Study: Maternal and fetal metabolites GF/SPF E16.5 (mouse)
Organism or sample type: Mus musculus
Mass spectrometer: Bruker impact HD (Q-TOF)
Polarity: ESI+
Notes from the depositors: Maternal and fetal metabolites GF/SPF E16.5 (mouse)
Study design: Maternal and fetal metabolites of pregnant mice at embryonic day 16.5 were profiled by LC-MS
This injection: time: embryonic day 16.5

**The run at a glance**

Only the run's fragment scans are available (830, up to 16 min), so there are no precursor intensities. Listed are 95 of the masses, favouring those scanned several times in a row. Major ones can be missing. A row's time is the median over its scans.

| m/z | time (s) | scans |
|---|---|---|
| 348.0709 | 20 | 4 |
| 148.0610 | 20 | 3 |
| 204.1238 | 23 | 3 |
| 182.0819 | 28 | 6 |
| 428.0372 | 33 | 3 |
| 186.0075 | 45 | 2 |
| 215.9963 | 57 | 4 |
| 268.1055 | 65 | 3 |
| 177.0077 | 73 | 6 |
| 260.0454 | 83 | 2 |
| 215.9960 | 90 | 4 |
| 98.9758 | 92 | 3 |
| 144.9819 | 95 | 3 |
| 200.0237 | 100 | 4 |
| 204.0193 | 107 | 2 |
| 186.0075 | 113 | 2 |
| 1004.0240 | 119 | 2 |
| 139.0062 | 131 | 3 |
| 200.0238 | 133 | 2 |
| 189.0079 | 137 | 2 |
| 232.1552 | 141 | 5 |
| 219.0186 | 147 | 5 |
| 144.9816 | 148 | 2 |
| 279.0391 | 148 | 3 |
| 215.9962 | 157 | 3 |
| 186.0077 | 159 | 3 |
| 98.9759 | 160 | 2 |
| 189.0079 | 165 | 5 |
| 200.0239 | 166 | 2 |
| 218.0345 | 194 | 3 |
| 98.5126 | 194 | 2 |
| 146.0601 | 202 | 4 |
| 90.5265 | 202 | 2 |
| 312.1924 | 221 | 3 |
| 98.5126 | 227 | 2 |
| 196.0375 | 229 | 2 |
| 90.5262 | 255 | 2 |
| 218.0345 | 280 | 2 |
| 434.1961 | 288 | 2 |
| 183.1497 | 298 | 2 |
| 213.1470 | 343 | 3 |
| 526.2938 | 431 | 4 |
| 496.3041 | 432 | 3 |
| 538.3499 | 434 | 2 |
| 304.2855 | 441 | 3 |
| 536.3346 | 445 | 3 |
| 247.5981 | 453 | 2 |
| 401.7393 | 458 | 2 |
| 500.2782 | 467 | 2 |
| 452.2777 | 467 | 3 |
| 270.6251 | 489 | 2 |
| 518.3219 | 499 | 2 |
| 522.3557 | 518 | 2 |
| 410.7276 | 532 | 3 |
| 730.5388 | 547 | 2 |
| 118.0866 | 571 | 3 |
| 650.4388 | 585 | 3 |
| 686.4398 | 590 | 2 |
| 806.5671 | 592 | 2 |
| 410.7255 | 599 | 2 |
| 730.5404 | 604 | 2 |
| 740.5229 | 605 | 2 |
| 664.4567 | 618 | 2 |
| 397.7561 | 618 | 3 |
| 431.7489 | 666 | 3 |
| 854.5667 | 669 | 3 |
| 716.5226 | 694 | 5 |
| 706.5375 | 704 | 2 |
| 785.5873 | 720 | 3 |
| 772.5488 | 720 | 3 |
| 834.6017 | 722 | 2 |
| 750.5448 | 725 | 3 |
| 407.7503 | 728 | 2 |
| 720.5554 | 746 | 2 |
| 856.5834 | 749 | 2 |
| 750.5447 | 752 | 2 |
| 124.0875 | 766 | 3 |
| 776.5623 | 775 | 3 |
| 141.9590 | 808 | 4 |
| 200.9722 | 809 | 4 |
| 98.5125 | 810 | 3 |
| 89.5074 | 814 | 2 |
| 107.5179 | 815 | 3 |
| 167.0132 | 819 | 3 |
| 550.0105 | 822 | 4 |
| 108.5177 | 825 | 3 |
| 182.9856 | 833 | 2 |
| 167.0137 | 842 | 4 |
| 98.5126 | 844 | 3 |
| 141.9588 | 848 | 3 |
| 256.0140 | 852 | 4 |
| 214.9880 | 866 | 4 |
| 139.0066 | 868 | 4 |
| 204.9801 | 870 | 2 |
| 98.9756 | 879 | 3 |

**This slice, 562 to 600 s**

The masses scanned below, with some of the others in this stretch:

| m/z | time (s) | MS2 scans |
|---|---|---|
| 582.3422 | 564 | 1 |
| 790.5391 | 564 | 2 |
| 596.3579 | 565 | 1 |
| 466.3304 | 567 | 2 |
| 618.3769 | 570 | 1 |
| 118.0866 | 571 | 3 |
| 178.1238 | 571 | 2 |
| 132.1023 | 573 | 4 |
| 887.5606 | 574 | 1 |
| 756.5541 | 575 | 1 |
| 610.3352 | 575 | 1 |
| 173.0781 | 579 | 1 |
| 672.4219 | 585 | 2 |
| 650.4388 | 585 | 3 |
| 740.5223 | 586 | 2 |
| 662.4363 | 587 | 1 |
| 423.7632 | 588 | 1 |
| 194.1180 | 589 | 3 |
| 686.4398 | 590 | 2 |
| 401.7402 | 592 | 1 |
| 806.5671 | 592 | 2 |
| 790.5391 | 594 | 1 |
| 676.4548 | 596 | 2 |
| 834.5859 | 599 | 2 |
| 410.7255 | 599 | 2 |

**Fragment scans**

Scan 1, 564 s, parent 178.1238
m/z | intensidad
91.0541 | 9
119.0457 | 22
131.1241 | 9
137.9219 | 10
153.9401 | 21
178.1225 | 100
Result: Best ion formula, uncertain: C11H16NO+. A better scan would help confirm this.

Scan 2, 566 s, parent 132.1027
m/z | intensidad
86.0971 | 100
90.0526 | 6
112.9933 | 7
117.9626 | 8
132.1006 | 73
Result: Likely formula C6H13NO2 ([M+H]+, ion C6H14NO2+). Estimated probability 0.78. Likely class: Carboxylic acids and derivatives.
Assigned peaks: m/z 86.0971 C5H12N+ (CH2O2 lost) | m/z 132.1006 C6H14NO2+ precursor

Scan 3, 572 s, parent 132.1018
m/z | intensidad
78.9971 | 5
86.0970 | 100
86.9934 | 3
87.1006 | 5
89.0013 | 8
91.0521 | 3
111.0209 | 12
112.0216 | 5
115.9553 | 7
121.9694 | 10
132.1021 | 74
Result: [M+H]+ of C6H13NO2; a weak lead is Leucine, CC(C)CC(N)C(=O)O or something close to it. Estimated probability 0.67. Likely class: Carboxylic acids and derivatives. A better scan would help confirm this.
Assigned peaks: m/z 86.0970 C5H12N+ (CH2O2 lost) | m/z 132.1021 C6H14NO2+ precursor

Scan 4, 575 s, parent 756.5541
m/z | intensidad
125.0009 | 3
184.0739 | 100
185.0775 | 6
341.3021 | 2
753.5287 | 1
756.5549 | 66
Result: [M+H]+ of PC 34:3, C42H78NO8P (rule-based lipid annotation).

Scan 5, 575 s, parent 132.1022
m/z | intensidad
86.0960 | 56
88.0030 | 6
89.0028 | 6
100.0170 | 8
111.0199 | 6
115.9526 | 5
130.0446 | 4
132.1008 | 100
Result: Likely formula C6H13NO2 ([M+H]+, ion C6H14NO2+). Estimated probability 0.95. Likely class: Carboxylic acids and derivatives.
Assigned peaks: m/z 86.0960 C5H12N+ (CH2O2 lost) | m/z 132.1008 C6H14NO2+ precursor
Candidates for C6H13NO2 [M+H]+, with the chance of each: Leucine, CC(C)CC(N)C(=O)O, p=0.06 | Isoleucine, CCC(C)C(N)C(=O)O, p=0.06 | Norleucine, CCCCC(N)C(=O)O, p=0.04 | other, p=0.84

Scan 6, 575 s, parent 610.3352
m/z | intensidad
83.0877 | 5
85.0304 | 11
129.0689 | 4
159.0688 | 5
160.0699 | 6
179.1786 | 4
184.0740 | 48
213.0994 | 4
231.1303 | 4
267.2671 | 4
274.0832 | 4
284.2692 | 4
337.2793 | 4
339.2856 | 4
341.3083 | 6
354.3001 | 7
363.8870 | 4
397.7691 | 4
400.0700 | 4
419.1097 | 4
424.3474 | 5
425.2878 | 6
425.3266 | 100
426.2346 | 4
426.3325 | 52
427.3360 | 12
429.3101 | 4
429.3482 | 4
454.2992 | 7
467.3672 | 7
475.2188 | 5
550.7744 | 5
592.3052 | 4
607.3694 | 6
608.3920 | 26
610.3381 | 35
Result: A weak lead: PS 22:1;O, C28H52NO11P, [M+H]+. Estimated probability 0.86.
Assigned peaks: m/z 274.0832 C11H17NO5P+ | m/z 354.3001 C21H40NO3+ | m/z 425.2878 C24H41O6+ (C4H12NO5P lost) | m/z 425.3266 C25H45O5+ (C3H8NO6P lost) | m/z 426.3325 C21H49NO5P+ (C7H4O6 lost) | m/z 610.3381 C28H53NO11P+ precursor

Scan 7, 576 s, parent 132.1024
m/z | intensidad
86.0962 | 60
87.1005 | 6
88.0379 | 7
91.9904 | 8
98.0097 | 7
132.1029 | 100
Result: Likely formula C6H13NO2 ([M+H]+, ion C6H14NO2+). Estimated probability 0.98. Likely class: Carboxylic acids and derivatives.
Assigned peaks: m/z 86.0962 C5H12N+ (CH2O2 lost) | m/z 88.0379 C3H6NO2+ (C3H8 lost) | m/z 132.1029 C6H14NO2+ precursor
Candidates for C6H13NO2 [M+H]+, with the chance of each: Leucine, CC(C)CC(N)C(=O)O, p=0.30 | Isoleucine, CCC(C)C(N)C(=O)O, p=0.03 | other, p=0.67

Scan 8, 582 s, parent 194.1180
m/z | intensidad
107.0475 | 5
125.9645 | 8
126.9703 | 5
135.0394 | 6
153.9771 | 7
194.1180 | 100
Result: Best ion formula, uncertain: C11H16NO2+.

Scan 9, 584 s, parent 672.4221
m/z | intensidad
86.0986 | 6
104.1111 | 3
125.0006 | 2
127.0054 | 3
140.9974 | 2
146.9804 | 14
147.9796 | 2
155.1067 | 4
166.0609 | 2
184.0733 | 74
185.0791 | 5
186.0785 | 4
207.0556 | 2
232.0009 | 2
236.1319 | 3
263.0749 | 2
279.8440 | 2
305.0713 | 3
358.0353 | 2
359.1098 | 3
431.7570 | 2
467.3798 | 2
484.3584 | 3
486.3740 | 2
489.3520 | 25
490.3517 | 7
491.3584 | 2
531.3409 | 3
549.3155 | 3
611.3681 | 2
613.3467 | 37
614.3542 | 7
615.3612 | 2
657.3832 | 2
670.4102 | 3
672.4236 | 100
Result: Best ion formula, uncertain: C33H64NNaO9P+. Estimated probability 0.63.
Assigned peaks: m/z 146.9804 C2H5NaO4P+ | m/z 155.1067 C9H15O2+ | m/z 489.3520 C28H50NaO5+ (C5H14NO4P lost) | m/z 490.3517 C27H49NNaO5+ (C6H15O4P lost) | m/z 613.3467 C30H55NaO9P+ (C3H9N lost) | m/z 672.4236 C33H64NNaO9P+ precursor

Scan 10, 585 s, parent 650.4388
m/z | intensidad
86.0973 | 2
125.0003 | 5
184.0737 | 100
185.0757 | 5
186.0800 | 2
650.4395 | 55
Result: A weak lead: PC 25:1;O, C33H64NO9P, [M+H]+. Estimated probability 0.54.
Assigned peaks: m/z 125.0003 C2H6O4P+ | m/z 184.0737 C5H15NO4P+ | m/z 650.4395 C33H65NO9P+ precursor

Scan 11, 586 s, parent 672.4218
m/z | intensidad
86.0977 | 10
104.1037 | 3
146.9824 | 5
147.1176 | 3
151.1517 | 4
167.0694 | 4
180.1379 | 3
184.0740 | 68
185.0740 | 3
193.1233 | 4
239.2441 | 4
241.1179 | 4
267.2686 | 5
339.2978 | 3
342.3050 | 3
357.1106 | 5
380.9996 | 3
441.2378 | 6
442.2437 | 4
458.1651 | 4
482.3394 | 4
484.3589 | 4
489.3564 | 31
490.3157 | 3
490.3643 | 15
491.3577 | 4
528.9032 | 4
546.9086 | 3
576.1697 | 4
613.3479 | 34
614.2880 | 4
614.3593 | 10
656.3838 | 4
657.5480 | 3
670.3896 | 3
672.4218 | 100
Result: Appears at about the same time as scan 10, and together they fit one molecule, C33H64NO9P, as [M+H]+ there and [M+Na]+ here. That would make the ion C33H64NNaO9P+.
Assigned peaks: m/z 146.9824 C2H5NaO4P+ | m/z 147.1176 C11H15+ | m/z 167.0694 C9H11O3+ | m/z 180.1379 C11H18NO+ | m/z 267.2686 C18H35O+ | m/z 441.2378 C21H39NaO6P+ | m/z 482.3394 C27H49NO4P+ | m/z 613.3479 C30H55NaO9P+ (C3H9N lost) | m/z 656.3838 C32H60NNaO9P+ (CH4 lost) | m/z 672.4218 C33H64NNaO9P+ precursor

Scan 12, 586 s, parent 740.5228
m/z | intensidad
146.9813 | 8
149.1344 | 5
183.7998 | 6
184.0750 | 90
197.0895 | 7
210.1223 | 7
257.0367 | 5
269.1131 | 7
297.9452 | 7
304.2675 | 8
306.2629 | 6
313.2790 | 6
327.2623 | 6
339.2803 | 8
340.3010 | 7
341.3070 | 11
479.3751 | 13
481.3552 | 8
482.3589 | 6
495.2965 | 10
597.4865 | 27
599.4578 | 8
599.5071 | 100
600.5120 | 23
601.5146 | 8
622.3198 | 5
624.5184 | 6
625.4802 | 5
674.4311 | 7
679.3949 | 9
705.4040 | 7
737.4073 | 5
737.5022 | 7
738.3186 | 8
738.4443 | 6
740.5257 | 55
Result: Ion formula C41H75NO8P+; adduct and structure open. Estimated probability 0.99. Likely class: Glycerophospholipids.
Assigned peaks: m/z 184.0750 C12H10NO+ | m/z 269.1131 C10H22O6P+ | m/z 306.2629 C16H36NO4+ | m/z 340.3010 C24H38N+ | m/z 341.3070 C24H39N+• | m/z 479.3751 C29H51O5+ | m/z 482.3589 C24H53NO6P+ | m/z 599.4578 C38H64O3P+ | m/z 740.5257 C41H75NO8P+ precursor

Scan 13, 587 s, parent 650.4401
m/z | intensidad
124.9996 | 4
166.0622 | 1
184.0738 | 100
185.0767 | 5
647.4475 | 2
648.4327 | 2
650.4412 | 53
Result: A weak lead: PC 25:1;O, C33H64NO9P, [M+H]+. Estimated probability 0.54.
Assigned peaks: m/z 124.9996 C2H6O4P+ | m/z 650.4412 C33H65NO9P+ precursor

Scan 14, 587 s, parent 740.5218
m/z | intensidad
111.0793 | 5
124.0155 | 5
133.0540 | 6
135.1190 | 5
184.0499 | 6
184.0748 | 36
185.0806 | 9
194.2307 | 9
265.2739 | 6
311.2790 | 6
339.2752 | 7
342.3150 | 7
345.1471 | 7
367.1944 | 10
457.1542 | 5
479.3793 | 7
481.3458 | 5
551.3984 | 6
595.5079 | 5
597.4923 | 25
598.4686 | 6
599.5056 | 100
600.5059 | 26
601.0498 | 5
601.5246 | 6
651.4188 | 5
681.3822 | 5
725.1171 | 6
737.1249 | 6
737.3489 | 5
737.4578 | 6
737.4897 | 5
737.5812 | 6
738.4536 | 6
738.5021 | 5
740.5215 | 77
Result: Ion formula C41H75NO8P+; adduct and structure open. Estimated probability 0.98. Likely class: Glycerophospholipids.
Assigned peaks: m/z 111.0793 C7H11O+ | m/z 124.0155 C2H7NO3P+ | m/z 184.0748 C12H10NO+ | m/z 342.3150 C24H40N+ | m/z 481.3458 C28H50O4P+ | m/z 599.5056 C39H67O4+ (C2H8NO4P lost) | m/z 600.5059 C35H71NO4P+ (C6H4O4 lost) | m/z 740.5215 C41H75NO8P+ precursor

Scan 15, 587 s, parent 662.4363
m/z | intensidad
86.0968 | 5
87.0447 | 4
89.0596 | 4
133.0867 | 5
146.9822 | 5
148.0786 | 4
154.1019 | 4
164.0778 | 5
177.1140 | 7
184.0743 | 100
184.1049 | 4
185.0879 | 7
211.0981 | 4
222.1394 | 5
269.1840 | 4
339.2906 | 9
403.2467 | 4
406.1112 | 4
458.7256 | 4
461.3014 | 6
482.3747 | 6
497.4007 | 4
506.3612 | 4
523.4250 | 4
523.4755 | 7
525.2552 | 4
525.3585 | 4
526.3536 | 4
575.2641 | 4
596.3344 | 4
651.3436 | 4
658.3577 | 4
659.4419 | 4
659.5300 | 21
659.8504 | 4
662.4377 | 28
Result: A weak lead: PS 28:0, C34H66NO10P, [M+H-H2O]+. Estimated probability 0.58.
Assigned peaks: m/z 86.0968 C5H12N+ | m/z 461.3014 C24H46O6P+ | m/z 482.3747 C28H53NO3P+ (C6H12O6 lost) | m/z 506.3612 C26H53NO6P+ (C8H12O3 lost) | m/z 525.3585 C33H49O5+ | m/z 662.4377 C34H65NO9P+ precursor

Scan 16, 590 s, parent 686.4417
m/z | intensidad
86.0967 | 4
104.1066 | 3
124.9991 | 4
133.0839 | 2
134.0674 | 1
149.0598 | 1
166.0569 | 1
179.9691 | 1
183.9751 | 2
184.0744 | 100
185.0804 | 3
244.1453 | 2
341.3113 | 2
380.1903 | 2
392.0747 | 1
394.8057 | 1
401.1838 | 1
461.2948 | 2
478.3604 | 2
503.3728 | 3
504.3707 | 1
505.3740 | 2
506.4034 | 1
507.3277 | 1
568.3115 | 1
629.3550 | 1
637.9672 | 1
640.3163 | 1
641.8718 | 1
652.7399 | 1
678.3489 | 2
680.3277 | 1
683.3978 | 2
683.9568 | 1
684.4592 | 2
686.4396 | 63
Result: Likely the lipid PS O-30:4 (C36H64NO9P, [M+H]+). Estimated probability 0.81.

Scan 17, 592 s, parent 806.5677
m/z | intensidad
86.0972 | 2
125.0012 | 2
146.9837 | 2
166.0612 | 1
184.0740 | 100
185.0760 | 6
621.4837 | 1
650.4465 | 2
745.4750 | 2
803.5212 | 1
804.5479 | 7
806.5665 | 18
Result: Likely formula C46H80NO8P ([M+H]+, ion C46H81NO8P+). Estimated probability 0.94. Likely class: Glycerophospholipids.

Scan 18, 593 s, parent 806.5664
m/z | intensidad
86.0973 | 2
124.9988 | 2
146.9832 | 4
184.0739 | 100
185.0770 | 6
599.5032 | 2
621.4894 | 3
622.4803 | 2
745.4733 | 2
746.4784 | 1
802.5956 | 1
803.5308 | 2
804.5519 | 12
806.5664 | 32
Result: Likely formula C46H80NO8P ([M+H]+, ion C46H81NO8P+). Estimated probability 0.94. Likely class: Glycerophospholipids.
Assigned peaks: m/z 146.9832 C4H4O4P+ | m/z 806.5664 C46H81NO8P+ precursor

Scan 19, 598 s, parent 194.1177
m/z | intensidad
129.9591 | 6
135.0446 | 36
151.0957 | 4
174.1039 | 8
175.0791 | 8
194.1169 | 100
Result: Ion formula C11H16NO2+; adduct and structure open. Estimated probability 0.98.
Assigned peaks: m/z 135.0446 C8H7O2+ (C3H9N lost) | m/z 194.1169 C11H16NO2+ precursor

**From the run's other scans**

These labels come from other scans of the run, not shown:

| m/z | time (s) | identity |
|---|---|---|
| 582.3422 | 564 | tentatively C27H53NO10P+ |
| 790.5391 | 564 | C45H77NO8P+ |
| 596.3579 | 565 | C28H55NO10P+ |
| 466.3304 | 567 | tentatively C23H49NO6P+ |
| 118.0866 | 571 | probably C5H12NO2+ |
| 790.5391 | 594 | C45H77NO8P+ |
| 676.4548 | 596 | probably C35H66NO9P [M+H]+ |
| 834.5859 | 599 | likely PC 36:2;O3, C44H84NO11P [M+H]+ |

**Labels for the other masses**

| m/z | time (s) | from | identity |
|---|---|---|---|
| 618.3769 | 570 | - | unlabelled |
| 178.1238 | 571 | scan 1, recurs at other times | tentatively C11H16NO+ (perhaps background, or a peak's tail) |
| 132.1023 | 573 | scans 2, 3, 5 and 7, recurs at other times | tentatively Leucine or an isomer, C6H13NO2 [M+H]+ (perhaps background, or a peak's tail) |
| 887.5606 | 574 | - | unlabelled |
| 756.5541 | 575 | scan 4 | PC 34:3, C42H78NO8P [M+H]+ |
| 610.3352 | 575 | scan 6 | tentatively PS 22:1;O, C28H52NO11P [M+H]+ |
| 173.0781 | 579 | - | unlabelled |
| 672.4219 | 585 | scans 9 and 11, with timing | probably [M+Na]+ of the molecule that gives 650.4388 (tentatively PC 25:1;O) |
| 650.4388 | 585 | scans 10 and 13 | tentatively PC 25:1;O, C33H64NO9P [M+H]+ |
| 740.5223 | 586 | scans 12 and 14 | C41H75NO8P+ |
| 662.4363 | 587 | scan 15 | tentatively PS 28:0, C34H66NO10P [M+H-H2O]+ |
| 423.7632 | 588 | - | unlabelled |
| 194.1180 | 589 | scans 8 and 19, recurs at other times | tentatively C11H16NO2+ (perhaps background, or a peak's tail) |
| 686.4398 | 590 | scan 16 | likely PS O-30:4, C36H64NO9P [M+H]+ |
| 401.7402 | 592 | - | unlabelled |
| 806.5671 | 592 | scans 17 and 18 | probably C46H80NO8P [M+H]+ |
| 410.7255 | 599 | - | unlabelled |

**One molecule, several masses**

- At 585 s, 2 masses probably come from one molecule, tentatively PC 25:1;O (C33H64NO9P): 650.4388 [M+H]+ and 672.4219 [M+Na]+.